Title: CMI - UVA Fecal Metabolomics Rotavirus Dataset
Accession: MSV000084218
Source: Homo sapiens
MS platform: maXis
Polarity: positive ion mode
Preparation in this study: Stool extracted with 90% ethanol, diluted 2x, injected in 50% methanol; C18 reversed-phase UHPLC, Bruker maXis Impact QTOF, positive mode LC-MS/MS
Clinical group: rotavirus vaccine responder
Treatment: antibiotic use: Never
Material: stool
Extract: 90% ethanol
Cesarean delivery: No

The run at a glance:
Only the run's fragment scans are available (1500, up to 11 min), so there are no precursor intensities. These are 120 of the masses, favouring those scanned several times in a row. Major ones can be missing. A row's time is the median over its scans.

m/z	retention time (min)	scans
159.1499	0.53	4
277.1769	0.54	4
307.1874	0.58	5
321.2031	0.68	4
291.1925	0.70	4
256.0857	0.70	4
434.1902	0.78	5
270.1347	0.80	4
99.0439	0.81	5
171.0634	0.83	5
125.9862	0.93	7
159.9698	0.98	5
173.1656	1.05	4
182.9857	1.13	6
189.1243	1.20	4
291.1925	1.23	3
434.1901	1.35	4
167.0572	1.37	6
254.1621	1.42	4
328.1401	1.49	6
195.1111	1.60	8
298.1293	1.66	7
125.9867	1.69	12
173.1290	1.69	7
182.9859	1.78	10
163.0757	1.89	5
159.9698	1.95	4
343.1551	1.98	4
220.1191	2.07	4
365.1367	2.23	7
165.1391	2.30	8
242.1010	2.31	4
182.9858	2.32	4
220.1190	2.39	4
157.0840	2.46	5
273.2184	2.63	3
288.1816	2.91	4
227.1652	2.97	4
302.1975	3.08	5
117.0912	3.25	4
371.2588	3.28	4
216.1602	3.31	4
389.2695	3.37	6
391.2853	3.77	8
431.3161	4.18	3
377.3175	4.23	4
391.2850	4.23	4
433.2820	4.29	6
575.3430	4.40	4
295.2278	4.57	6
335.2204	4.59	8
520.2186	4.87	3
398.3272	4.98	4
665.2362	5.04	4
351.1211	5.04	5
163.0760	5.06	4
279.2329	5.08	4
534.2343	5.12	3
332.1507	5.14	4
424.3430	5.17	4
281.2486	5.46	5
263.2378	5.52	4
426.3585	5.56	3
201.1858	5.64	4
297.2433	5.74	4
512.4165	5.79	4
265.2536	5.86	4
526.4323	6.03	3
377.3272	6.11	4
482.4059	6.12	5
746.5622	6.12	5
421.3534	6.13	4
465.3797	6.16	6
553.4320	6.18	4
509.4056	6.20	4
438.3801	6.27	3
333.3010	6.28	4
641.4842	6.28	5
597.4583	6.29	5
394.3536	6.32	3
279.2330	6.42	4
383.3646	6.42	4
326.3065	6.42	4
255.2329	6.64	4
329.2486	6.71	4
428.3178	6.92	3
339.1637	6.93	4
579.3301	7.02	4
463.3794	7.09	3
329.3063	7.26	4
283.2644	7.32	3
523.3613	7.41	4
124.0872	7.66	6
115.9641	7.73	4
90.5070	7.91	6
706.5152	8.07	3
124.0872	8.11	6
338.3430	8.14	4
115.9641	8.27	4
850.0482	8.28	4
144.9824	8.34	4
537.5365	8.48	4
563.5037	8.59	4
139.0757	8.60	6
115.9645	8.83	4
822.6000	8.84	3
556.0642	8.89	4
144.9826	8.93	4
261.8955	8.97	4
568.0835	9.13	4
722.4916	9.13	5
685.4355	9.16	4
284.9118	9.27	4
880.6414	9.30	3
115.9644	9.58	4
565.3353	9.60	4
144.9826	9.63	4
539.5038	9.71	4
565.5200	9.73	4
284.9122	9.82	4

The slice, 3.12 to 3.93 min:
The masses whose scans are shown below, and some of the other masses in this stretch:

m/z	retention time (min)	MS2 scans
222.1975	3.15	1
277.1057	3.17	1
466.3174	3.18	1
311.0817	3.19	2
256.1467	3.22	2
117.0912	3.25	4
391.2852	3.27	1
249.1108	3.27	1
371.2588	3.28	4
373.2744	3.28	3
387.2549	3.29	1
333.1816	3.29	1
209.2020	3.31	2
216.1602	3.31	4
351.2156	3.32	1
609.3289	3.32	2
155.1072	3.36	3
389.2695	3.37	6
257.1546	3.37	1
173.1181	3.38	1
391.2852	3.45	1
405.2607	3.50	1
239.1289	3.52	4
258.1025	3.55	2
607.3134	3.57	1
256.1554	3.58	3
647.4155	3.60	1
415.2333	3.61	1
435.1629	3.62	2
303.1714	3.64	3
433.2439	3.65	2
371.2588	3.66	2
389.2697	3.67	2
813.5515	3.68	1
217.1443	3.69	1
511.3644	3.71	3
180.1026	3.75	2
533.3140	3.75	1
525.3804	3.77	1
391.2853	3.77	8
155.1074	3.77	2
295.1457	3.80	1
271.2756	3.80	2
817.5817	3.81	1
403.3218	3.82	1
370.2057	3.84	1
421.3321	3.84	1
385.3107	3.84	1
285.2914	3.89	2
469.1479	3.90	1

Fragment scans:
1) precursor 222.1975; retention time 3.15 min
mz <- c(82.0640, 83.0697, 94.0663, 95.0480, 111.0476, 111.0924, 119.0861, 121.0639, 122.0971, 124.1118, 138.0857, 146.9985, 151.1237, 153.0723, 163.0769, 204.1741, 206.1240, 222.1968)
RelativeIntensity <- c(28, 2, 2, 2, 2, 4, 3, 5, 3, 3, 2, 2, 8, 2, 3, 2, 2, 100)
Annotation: Best ion formula, uncertain: C13H24N3+. This spectrum alone may not be enough to confirm it.

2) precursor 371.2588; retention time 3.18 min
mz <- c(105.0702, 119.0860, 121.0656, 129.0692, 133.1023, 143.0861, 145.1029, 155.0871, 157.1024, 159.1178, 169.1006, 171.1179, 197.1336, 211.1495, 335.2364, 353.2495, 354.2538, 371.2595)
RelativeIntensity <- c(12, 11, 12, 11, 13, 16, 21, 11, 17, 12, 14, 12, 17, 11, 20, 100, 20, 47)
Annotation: The ion is C24H35O3+. Estimated probability 1.00. Likely class: Steroids and steroid derivatives.
Peak formulas, by exact mass: m/z 105.0702 C8H9+; m/z 119.0860 C9H11+; m/z 121.0656 C8H9O+; m/z 133.1023 C10H13+; m/z 143.0861 C11H11+; m/z 157.1024 C12H13+; m/z 159.1178 C12H15+; m/z 171.1179 C13H15+; m/z 197.1336 C15H17+; m/z 211.1495 C16H19+; m/z 353.2495 C24H33O2+; m/z 371.2595 C24H35O3+ (precursor)

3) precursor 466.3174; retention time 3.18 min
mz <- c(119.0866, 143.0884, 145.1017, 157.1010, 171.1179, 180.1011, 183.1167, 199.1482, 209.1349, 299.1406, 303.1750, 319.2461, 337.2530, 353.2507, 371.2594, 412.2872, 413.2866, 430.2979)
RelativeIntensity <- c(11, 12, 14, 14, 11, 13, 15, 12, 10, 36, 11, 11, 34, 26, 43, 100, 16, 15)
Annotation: The ion is C26H44NO6+. Estimated probability 1.00. Likely class: Steroids and steroid derivatives.
Peak formulas, by exact mass: m/z 119.0866 C9H11+; m/z 145.1017 C11H13+; m/z 157.1010 C12H13+; m/z 171.1179 C13H15+; m/z 183.1167 C14H15+; m/z 199.1482 C15H19+; m/z 337.2530 C24H33O+; m/z 371.2594 C24H35O3+; m/z 412.2872 C26H38NO3+; m/z 430.2979 C26H40NO4+

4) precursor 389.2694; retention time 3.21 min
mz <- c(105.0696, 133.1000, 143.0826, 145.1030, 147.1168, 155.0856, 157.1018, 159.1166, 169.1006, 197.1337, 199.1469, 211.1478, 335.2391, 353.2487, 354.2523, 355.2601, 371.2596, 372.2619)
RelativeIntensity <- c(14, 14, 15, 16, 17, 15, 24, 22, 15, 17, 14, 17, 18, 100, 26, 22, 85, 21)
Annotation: The ion is C24H37O4+. Estimated probability 0.99. Likely class: Steroids and steroid derivatives.
Peak formulas, by exact mass: m/z 105.0696 C8H9+; m/z 147.1168 C11H15+; m/z 155.0856 C12H11+; m/z 157.1018 C12H13+; m/z 159.1166 C12H15+; m/z 197.1337 C15H17+; m/z 211.1478 C16H19+; m/z 335.2391 C24H31O+; m/z 353.2487 C24H33O2+; m/z 371.2596 C24H35O3+

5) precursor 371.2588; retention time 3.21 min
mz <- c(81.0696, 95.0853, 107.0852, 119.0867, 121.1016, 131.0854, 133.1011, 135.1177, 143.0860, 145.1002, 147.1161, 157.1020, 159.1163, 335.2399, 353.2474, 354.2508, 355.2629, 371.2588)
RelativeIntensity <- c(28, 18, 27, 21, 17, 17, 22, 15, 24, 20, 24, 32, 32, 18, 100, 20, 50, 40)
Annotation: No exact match. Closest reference: Gitoxigenin, CC12CCC(O)CC1CCC1C2CCC2(C)C(C3=CC(=O)OC3)C(O)CC12O ([M+H-H2O]+ 373.2373), shifted by -1.9793 (+CH2 -O). 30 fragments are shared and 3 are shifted. Ion formula C24H35O3+. The link is tentative.
Peak formulas, by exact mass: m/z 81.0696 C6H9+; m/z 95.0853 C7H11+; m/z 107.0852 C8H11+; m/z 119.0867 C9H11+; m/z 121.1016 C9H13+; m/z 131.0854 C10H11+; m/z 133.1011 C10H13+; m/z 135.1177 C10H15+; m/z 143.0860 C11H11+; m/z 157.1020 C12H13+; m/z 159.1163 C12H15+; m/z 353.2474 C24H33O2+; m/z 371.2588 C24H35O3+ (precursor)

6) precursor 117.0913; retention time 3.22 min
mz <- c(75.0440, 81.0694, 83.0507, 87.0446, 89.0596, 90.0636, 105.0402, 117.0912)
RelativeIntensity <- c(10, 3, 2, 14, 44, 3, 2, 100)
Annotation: C6H13O2+; most likely C6H12O2 as [M+H]+. No structure assigned. Estimated probability 0.99.
Peak formulas, by exact mass: m/z 75.0440 C3H7O2+; m/z 81.0694 C6H9+; m/z 87.0446 C4H7O2+; m/z 89.0596 C4H9O2+; m/z 117.0912 C6H13O2+ (precursor)
Candidates for C6H12O2 [M+H]+, with the chance of each: hexanoate, CCCCCC(=O)O: 0.37; 4-Methylvaleric acid, CC(C)CCC(=O)O: 0.07; 2-Methylvaleric Acid, CCCC(C)C(=O)O: 0.04; 2,2-dimethylbutyric acid, CCC(C)(C)C(=O)O: 0.03; 2-ethylbutyric acid, CCC(CC)C(=O)O: 0.03; something else: 0.46

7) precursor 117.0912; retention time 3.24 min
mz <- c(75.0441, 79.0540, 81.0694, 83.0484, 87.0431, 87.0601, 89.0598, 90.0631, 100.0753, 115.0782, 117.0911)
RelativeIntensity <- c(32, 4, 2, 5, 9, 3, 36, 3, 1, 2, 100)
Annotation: C6H13O2+; most likely C6H12O2 as [M+H]+. No structure assigned. Estimated probability 0.98. Likely class: Fatty Acyls.
Peak formulas, by exact mass: m/z 75.0441 C3H7O2+; m/z 81.0694 C6H9+; m/z 89.0598 C4H9O2+; m/z 117.0911 C6H13O2+ (precursor)
Candidates for C6H12O2 [M+H]+, with the chance of each: hexanoate, CCCCCC(=O)O: 0.37; 4-Methylvaleric acid, CC(C)CCC(=O)O: 0.07; 2-Methylvaleric Acid, CCCC(C)C(=O)O: 0.04; 2,2-dimethylbutyric acid, CCC(C)(C)C(=O)O: 0.03; 2-ethylbutyric acid, CCC(CC)C(=O)O: 0.03; something else: 0.46

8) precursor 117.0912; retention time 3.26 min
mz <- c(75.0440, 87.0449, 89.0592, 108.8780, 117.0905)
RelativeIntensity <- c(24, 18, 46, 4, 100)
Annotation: C6H13O2+; most likely C6H12O2 as [M+H]+. No structure assigned. Estimated probability 0.98. Likely class: Fatty Acyls.
Peak formulas, by exact mass: m/z 75.0440 C3H7O2+; m/z 87.0449 C4H7O2+; m/z 89.0592 C4H9O2+; m/z 117.0905 C6H13O2+ (precursor)
Candidates for C6H12O2 [M+H]+, with the chance of each: hexanoate, CCCCCC(=O)O: 0.37; 4-Methylvaleric acid, CC(C)CCC(=O)O: 0.07; 2-Methylvaleric Acid, CCCC(C)C(=O)O: 0.04; 2,2-dimethylbutyric acid, CCC(C)(C)C(=O)O: 0.03; 2-ethylbutyric acid, CCC(CC)C(=O)O: 0.03; something else: 0.46

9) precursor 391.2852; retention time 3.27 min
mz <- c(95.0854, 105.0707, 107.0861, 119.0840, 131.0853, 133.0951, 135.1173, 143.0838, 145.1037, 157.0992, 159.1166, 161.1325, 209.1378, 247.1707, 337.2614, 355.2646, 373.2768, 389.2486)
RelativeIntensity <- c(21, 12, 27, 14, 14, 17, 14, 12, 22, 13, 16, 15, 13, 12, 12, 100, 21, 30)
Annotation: The ion is C24H39O4+. Estimated probability 1.00. Likely class: Steroids and steroid derivatives.
Peak formulas, by exact mass: m/z 95.0854 C7H11+; m/z 105.0707 C8H9+; m/z 107.0861 C8H11+; m/z 131.0853 C10H11+; m/z 135.1173 C10H15+; m/z 159.1166 C12H15+; m/z 161.1325 C12H17+; m/z 247.1707 C16H23O2+; m/z 355.2646 C24H35O2+

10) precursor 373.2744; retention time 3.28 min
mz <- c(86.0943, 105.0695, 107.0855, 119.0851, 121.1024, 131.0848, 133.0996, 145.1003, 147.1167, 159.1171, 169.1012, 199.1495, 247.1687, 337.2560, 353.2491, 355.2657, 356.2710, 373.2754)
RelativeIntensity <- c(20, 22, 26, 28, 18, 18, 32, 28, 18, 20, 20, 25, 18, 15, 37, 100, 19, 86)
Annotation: The ion is C24H37O3+. Estimated probability 1.00.
Peak formulas, by exact mass: m/z 105.0695 C8H9+; m/z 107.0855 C8H11+; m/z 119.0851 C9H11+; m/z 121.1024 C9H13+; m/z 147.1167 C11H15+; m/z 159.1171 C12H15+; m/z 169.1012 C13H13+; m/z 199.1495 C15H19+; m/z 355.2657 C24H35O2+; m/z 373.2754 C24H37O3+ (precursor)

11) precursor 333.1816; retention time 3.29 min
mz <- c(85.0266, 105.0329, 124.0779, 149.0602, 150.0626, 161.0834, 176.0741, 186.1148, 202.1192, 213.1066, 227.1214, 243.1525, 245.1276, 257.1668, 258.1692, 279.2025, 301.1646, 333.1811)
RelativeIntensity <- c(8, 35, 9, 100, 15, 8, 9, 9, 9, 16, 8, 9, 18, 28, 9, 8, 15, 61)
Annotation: C18H25N2O4+; most likely C18H24N2O4 as [M+H]+. No structure assigned. Estimated probability 0.77.
Peak formulas, by exact mass: m/z 105.0329 C7H5O+; m/z 149.0602 C9H9O2+; m/z 257.1668 C16H21N2O+; m/z 333.1811 C18H25N2O4+ (precursor)

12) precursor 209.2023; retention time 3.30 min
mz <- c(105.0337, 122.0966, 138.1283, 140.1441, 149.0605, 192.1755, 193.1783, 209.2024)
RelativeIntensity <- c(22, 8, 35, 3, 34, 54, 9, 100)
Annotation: The ion is C13H25N2+. Estimated probability 0.94.
Peak formulas, by exact mass: m/z 122.0966 C8H12N+; m/z 138.1283 C9H16N+; m/z 140.1441 C9H18N+; m/z 192.1755 C13H22N+; m/z 209.2024 C13H25N2+ (precursor)

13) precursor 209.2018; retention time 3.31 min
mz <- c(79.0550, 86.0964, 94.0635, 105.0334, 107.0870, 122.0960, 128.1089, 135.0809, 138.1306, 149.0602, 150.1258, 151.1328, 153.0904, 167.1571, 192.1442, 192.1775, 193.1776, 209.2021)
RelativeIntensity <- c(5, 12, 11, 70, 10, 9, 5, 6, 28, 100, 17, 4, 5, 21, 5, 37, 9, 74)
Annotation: Best ion formula, uncertain: C13H25N2+. Another ion of the same compound would help confirm this. Some main peaks are unassigned, so the spectrum may be mixed.

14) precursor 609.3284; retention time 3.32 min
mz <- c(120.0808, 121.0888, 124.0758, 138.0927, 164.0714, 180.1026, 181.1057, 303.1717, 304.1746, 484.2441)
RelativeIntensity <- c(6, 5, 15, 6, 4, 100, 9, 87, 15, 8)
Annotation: C33H45N4O7+; most likely C33H44N4O7 as [M+H]+. No structure assigned. Estimated probability 0.86. Likely class: Tetrapyrroles and derivatives.
Peak formulas, by exact mass: m/z 120.0808 C8H10N+; m/z 124.0758 C7H10NO+; m/z 138.0927 C8H12NO+; m/z 164.0714 C9H10NO2+; m/z 180.1026 C10H14NO2+; m/z 303.1717 C17H23N2O3+; m/z 484.2441 C26H34N3O6+

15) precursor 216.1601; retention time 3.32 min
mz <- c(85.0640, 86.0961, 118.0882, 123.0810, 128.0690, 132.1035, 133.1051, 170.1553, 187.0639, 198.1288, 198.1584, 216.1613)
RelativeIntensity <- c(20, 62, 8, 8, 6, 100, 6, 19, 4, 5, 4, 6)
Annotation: Best ion formula, uncertain: C11H22NO3+. Another ion of the same compound would help confirm this.

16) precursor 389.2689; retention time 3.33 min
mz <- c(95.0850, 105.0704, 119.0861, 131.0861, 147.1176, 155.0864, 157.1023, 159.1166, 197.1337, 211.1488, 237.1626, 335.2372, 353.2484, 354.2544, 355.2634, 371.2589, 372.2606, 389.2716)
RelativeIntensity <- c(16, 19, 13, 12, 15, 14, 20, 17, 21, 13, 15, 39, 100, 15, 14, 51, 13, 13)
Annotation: The ion is C24H37O4+. Estimated probability 1.00. Likely class: Steroids and steroid derivatives.
Peak formulas, by exact mass: m/z 95.0850 C7H11+; m/z 105.0704 C8H9+; m/z 119.0861 C9H11+; m/z 131.0861 C10H11+; m/z 147.1176 C11H15+; m/z 155.0864 C12H11+; m/z 157.1023 C12H13+; m/z 159.1166 C12H15+; m/z 197.1337 C15H17+; m/z 211.1488 C16H19+; m/z 335.2372 C24H31O+; m/z 353.2484 C24H33O2+; m/z 371.2589 C24H35O3+; m/z 389.2716 C24H37O4+ (precursor)

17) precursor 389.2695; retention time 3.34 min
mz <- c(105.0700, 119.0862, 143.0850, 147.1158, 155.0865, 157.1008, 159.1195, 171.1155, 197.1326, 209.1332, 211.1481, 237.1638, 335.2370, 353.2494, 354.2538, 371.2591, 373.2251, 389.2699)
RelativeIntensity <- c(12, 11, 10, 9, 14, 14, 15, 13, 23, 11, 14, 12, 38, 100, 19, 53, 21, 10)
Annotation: The ion is C24H37O4+. Estimated probability 1.00.
Peak formulas, by exact mass: m/z 105.0700 C8H9+; m/z 119.0862 C9H11+; m/z 143.0850 C11H11+; m/z 155.0865 C12H11+; m/z 157.1008 C12H13+; m/z 197.1326 C15H17+; m/z 209.1332 C16H17+; m/z 211.1481 C16H19+; m/z 335.2370 C24H31O+; m/z 353.2494 C24H33O2+; m/z 371.2591 C24H35O3+; m/z 389.2699 C24H37O4+ (precursor)

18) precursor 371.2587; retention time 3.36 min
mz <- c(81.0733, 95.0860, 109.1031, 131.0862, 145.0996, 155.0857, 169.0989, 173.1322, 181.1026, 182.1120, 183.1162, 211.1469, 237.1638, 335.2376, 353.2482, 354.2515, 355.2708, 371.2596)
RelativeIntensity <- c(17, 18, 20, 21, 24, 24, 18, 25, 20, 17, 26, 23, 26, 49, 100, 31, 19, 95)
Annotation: The ion is C24H35O3+. Estimated probability 0.99.
Peak formulas, by exact mass: m/z 95.0860 C7H11+; m/z 131.0862 C10H11+; m/z 155.0857 C12H11+; m/z 173.1322 C13H17+; m/z 181.1026 C14H13+; m/z 237.1638 C18H21+; m/z 335.2376 C24H31O+; m/z 353.2482 C24H33O2+; m/z 371.2596 C24H35O3+ (precursor)

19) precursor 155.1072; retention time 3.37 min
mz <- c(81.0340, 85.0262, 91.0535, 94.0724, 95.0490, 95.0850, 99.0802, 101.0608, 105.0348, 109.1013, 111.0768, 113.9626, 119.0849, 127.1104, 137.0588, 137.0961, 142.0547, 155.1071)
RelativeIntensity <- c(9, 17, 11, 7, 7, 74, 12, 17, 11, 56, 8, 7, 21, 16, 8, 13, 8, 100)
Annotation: The ion is C9H15O2+. Estimated probability 1.00.
Peak formulas, by exact mass: m/z 81.0340 C5H5O+; m/z 91.0535 C7H7+; m/z 95.0490 C6H7O+; m/z 95.0850 C7H11+; m/z 99.0802 C6H11O+; m/z 101.0608 C5H9O2+; m/z 109.1013 C8H13+; m/z 137.0961 C9H13O+; m/z 155.1071 C9H15O2+ (precursor)
Candidates for C9H14O2 [M+H]+, with the chance of each: Octahydrocoumarin, trans-(-)-, O=C1CCC2CCCCC2O1: 0.10; 5-pentyl-3H-furan-2-one, CCCCCC1=CCC(=O)O1: 0.09; 4-butyl-2,3-dihydropyran-6-one, CCCCC1=CC(=O)OCC1: 0.06; something else: 0.75

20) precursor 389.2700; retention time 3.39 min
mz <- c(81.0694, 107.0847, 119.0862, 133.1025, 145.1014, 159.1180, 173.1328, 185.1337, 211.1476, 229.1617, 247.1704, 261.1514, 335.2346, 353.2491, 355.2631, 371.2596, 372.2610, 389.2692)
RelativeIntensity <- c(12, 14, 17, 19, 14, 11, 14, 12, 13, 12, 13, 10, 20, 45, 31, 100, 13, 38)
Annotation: The ion is C24H37O4+. Estimated probability 1.00.
Peak formulas, by exact mass: m/z 81.0694 C6H9+; m/z 119.0862 C9H11+; m/z 133.1025 C10H13+; m/z 145.1014 C11H13+; m/z 159.1180 C12H15+; m/z 173.1328 C13H17+; m/z 185.1337 C14H17+; m/z 247.1704 C16H23O2+; m/z 353.2491 C24H33O2+; m/z 371.2596 C24H35O3+; m/z 389.2692 C24H37O4+ (precursor)

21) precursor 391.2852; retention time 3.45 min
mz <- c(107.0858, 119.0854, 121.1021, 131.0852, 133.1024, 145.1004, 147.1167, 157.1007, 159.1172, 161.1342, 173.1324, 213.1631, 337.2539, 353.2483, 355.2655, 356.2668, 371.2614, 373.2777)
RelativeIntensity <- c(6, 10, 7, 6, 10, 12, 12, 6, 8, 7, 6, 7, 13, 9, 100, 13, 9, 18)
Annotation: The ion is C24H39O4+. Estimated probability 1.00.
Peak formulas, by exact mass: m/z 107.0858 C8H11+; m/z 119.0854 C9H11+; m/z 121.1021 C9H13+; m/z 131.0852 C10H11+; m/z 133.1024 C10H13+; m/z 147.1167 C11H15+; m/z 157.1007 C12H13+; m/z 159.1172 C12H15+; m/z 173.1324 C13H17+; m/z 337.2539 C24H33O+; m/z 355.2655 C24H35O2+

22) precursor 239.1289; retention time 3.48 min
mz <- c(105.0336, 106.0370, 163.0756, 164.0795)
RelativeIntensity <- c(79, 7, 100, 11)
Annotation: C13H19O4+; most likely C13H18O4 as [M+H]+. No structure assigned. Estimated probability 1.00. Likely class: Benzene and substituted derivatives.
Peak formulas, by exact mass: m/z 105.0336 C7H5O+; m/z 163.0756 C10H11O2+

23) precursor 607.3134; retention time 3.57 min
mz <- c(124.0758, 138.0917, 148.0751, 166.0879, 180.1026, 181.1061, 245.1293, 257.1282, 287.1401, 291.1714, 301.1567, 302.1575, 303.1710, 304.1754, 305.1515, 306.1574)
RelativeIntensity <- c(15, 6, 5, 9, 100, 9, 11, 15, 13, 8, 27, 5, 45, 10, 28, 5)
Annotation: Best ion formula, uncertain: C33H43N4O7+. Estimated probability 0.82. Likely class: Tetrapyrroles and derivatives.
Peak formulas, by exact mass: m/z 124.0758 C7H10NO+; m/z 138.0917 C8H12NO+; m/z 180.1026 C10H14NO2+; m/z 245.1293 C14H17N2O2+; m/z 257.1282 C15H17N2O2+; m/z 287.1401 C16H19N2O3+; m/z 291.1714 C16H23N2O3+; m/z 301.1567 C17H21N2O3+; m/z 303.1710 C17H23N2O3+; m/z 305.1515 C16H21N2O4+

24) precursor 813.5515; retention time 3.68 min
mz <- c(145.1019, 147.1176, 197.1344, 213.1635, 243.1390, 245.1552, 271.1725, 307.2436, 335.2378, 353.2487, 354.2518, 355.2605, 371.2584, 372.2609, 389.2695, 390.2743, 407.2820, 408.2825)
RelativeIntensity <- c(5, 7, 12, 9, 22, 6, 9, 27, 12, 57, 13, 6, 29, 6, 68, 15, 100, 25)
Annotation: The ion is C48H77O10+. Estimated probability 1.00.
Peak formulas, by exact mass: m/z 145.1019 C11H13+; m/z 147.1176 C11H15+; m/z 213.1635 C16H21+; m/z 243.1390 C16H19O2+; m/z 245.1552 C16H21O2+; m/z 307.2436 C23H31+; m/z 335.2378 C24H31O+; m/z 353.2487 C24H33O2+; m/z 371.2584 C24H35O3+; m/z 389.2695 C24H37O4+; m/z 407.2820 C24H39O5+

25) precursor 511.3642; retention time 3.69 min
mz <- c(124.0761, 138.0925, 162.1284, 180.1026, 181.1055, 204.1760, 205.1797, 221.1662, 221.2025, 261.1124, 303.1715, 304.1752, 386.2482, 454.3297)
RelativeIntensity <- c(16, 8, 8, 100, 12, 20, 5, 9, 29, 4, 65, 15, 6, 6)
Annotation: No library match. Formula: undetermined. Fragments with one fitting formula: 162.1284 C11H16N+, 138.0925 C8H12NO+, 124.0761 C7H10NO+.

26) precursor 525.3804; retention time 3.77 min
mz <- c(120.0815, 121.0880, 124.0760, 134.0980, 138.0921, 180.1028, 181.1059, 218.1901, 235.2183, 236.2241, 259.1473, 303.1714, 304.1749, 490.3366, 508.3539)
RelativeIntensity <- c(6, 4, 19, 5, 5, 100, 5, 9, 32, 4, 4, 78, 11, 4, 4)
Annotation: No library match. Formula: undetermined. Fragments with one fitting formula: 138.0921 C8H12NO+, 124.0760 C7H10NO+, 120.0815 C8H10N+.

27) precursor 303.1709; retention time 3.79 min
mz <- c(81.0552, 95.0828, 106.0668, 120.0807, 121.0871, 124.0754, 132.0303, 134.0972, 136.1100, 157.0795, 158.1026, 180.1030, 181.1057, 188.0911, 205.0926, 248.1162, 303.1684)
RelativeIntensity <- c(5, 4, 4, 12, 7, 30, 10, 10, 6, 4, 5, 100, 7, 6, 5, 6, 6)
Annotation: C17H23N2O3+; most likely C17H22N2O3 as [M+H]+. No structure assigned. Estimated probability 0.84.
Peak formulas, by exact mass: m/z 120.0807 C8H10N+; m/z 121.0871 C5H13O3+; m/z 124.0754 C7H10NO+; m/z 134.0972 C9H12N+; m/z 180.1030 C10H14NO2+; m/z 303.1684 C17H23N2O3+ (precursor)

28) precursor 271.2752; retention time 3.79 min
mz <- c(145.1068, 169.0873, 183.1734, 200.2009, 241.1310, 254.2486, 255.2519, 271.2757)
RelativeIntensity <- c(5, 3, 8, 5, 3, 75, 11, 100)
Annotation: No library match. Candidate ion formulas, none certain: C16H35N2O+, score 0.90. Top candidate: [M+H]+ of C16H34N2O. If C16H35N2O+: fragment formulas: 254.2486 C16H32NO+, 200.2009 C12H26NO+. Mass differences fit NH3 to 254.2486.

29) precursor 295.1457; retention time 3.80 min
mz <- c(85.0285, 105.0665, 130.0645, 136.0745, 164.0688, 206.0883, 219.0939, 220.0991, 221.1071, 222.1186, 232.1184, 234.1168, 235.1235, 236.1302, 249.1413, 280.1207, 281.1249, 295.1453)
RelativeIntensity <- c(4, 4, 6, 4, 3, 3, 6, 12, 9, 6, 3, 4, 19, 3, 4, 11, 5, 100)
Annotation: Best ion formula, uncertain: C18H19N2O2+.

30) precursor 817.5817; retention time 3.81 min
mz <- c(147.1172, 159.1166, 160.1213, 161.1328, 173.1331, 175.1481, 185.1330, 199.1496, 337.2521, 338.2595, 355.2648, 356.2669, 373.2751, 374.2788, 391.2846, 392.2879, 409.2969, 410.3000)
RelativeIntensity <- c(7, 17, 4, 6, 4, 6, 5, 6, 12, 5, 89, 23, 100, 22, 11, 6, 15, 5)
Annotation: Best ion formula, uncertain: C48H81O10+. Estimated probability 0.72.
Peak formulas, by exact mass: m/z 147.1172 C11H15+; m/z 159.1166 C12H15+; m/z 161.1328 C12H17+; m/z 173.1331 C13H17+; m/z 175.1481 C13H19+; m/z 185.1330 C14H17+; m/z 199.1496 C15H19+; m/z 337.2521 C24H33O+; m/z 355.2648 C24H35O2+; m/z 373.2751 C24H37O3+; m/z 391.2846 C24H39O4+; m/z 409.2969 C24H41O5+

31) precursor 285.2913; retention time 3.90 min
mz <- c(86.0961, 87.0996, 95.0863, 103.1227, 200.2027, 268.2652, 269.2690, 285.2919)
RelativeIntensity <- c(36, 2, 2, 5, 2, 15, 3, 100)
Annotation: C17H37N2O+; most likely C17H36N2O as [M+H]+. No structure assigned. Estimated probability 0.99. Likely class: Fatty Acyls.
Peak formulas, by exact mass: m/z 86.0961 C5H12N+; m/z 95.0863 C7H11+; m/z 103.1227 C5H15N2+; m/z 268.2652 C17H34NO+; m/z 285.2919 C17H37N2O+ (precursor)
Candidates for C17H36N2O [M+H]+, with the chance of each: N-(5-aminopentyl)dodecanamide, CCCCCCCCCCCC(=O)NCCCCCN (in silico): 0.09; 7-amino-N-decylheptanamide, CCCCCCCCCCNC(=O)CCCCCCN: 0.05; N-(6-aminohexyl)undecanamide, CCCCCCCCCCC(=O)NCCCCCCN: 0.03; something else: 0.83

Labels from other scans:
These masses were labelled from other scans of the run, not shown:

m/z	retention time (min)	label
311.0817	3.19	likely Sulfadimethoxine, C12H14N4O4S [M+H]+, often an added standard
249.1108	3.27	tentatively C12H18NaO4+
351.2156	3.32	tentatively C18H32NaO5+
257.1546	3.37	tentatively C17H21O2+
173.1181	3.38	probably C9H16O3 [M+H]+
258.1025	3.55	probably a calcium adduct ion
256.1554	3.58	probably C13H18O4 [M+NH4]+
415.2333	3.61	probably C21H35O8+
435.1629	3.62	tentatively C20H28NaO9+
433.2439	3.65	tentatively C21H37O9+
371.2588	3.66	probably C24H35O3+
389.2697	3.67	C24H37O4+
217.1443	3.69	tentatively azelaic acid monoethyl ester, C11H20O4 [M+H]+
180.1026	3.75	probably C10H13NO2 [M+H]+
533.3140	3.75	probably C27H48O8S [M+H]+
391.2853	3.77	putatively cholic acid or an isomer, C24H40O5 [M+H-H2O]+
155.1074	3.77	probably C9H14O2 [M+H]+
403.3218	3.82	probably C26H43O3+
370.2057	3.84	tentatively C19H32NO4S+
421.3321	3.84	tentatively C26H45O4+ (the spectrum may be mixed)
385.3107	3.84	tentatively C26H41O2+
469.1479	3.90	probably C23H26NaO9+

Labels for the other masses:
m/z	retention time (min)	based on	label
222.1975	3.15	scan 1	tentatively C13H24N3+
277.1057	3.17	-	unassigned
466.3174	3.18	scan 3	C26H44NO6+
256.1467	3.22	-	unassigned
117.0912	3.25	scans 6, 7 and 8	probably C6H12O2 [M+H]+
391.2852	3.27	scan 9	C24H39O4+
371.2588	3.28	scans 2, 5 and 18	C24H35O3+
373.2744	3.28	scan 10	C24H37O3+
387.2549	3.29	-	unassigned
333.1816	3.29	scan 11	probably C18H24N2O4 [M+H]+
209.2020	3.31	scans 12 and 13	C13H25N2+
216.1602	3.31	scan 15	tentatively C11H22NO3+
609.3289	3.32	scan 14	probably C33H44N4O7 [M+H]+
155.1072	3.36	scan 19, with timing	probably [M+H-H2O]+ of the molecule that gives 173.1181 (C9H16O3)
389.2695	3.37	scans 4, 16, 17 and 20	C24H37O4+
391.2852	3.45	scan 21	C24H39O4+
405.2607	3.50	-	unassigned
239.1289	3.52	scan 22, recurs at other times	probably C13H18O4 [M+H]+ (perhaps background, or a peak's tail)
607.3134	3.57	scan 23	tentatively C33H43N4O7+
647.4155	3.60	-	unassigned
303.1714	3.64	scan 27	probably C17H22N2O3 [M+H]+
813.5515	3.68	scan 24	C48H77O10+
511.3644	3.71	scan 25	unassigned
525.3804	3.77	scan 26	unassigned
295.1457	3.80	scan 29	tentatively C18H19N2O2+
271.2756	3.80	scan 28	unassigned
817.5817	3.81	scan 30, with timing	probably [2M+H]+ of the molecule that gives 391.2853 (putatively cholic acid or an isomer)
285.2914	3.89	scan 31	probably C17H36N2O [M+H]+

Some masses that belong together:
- At 3.38 min, 2 masses probably come from one molecule, C9H16O3: 173.1181 [M+H]+ and 155.1072 [M+H-H2O]+.
- At 3.77 min, 2 masses probably come from one molecule, putatively cholic acid or an isomer (C24H40O5): 391.2853 [M+H-H2O]+ and 817.5817 [2M+H]+.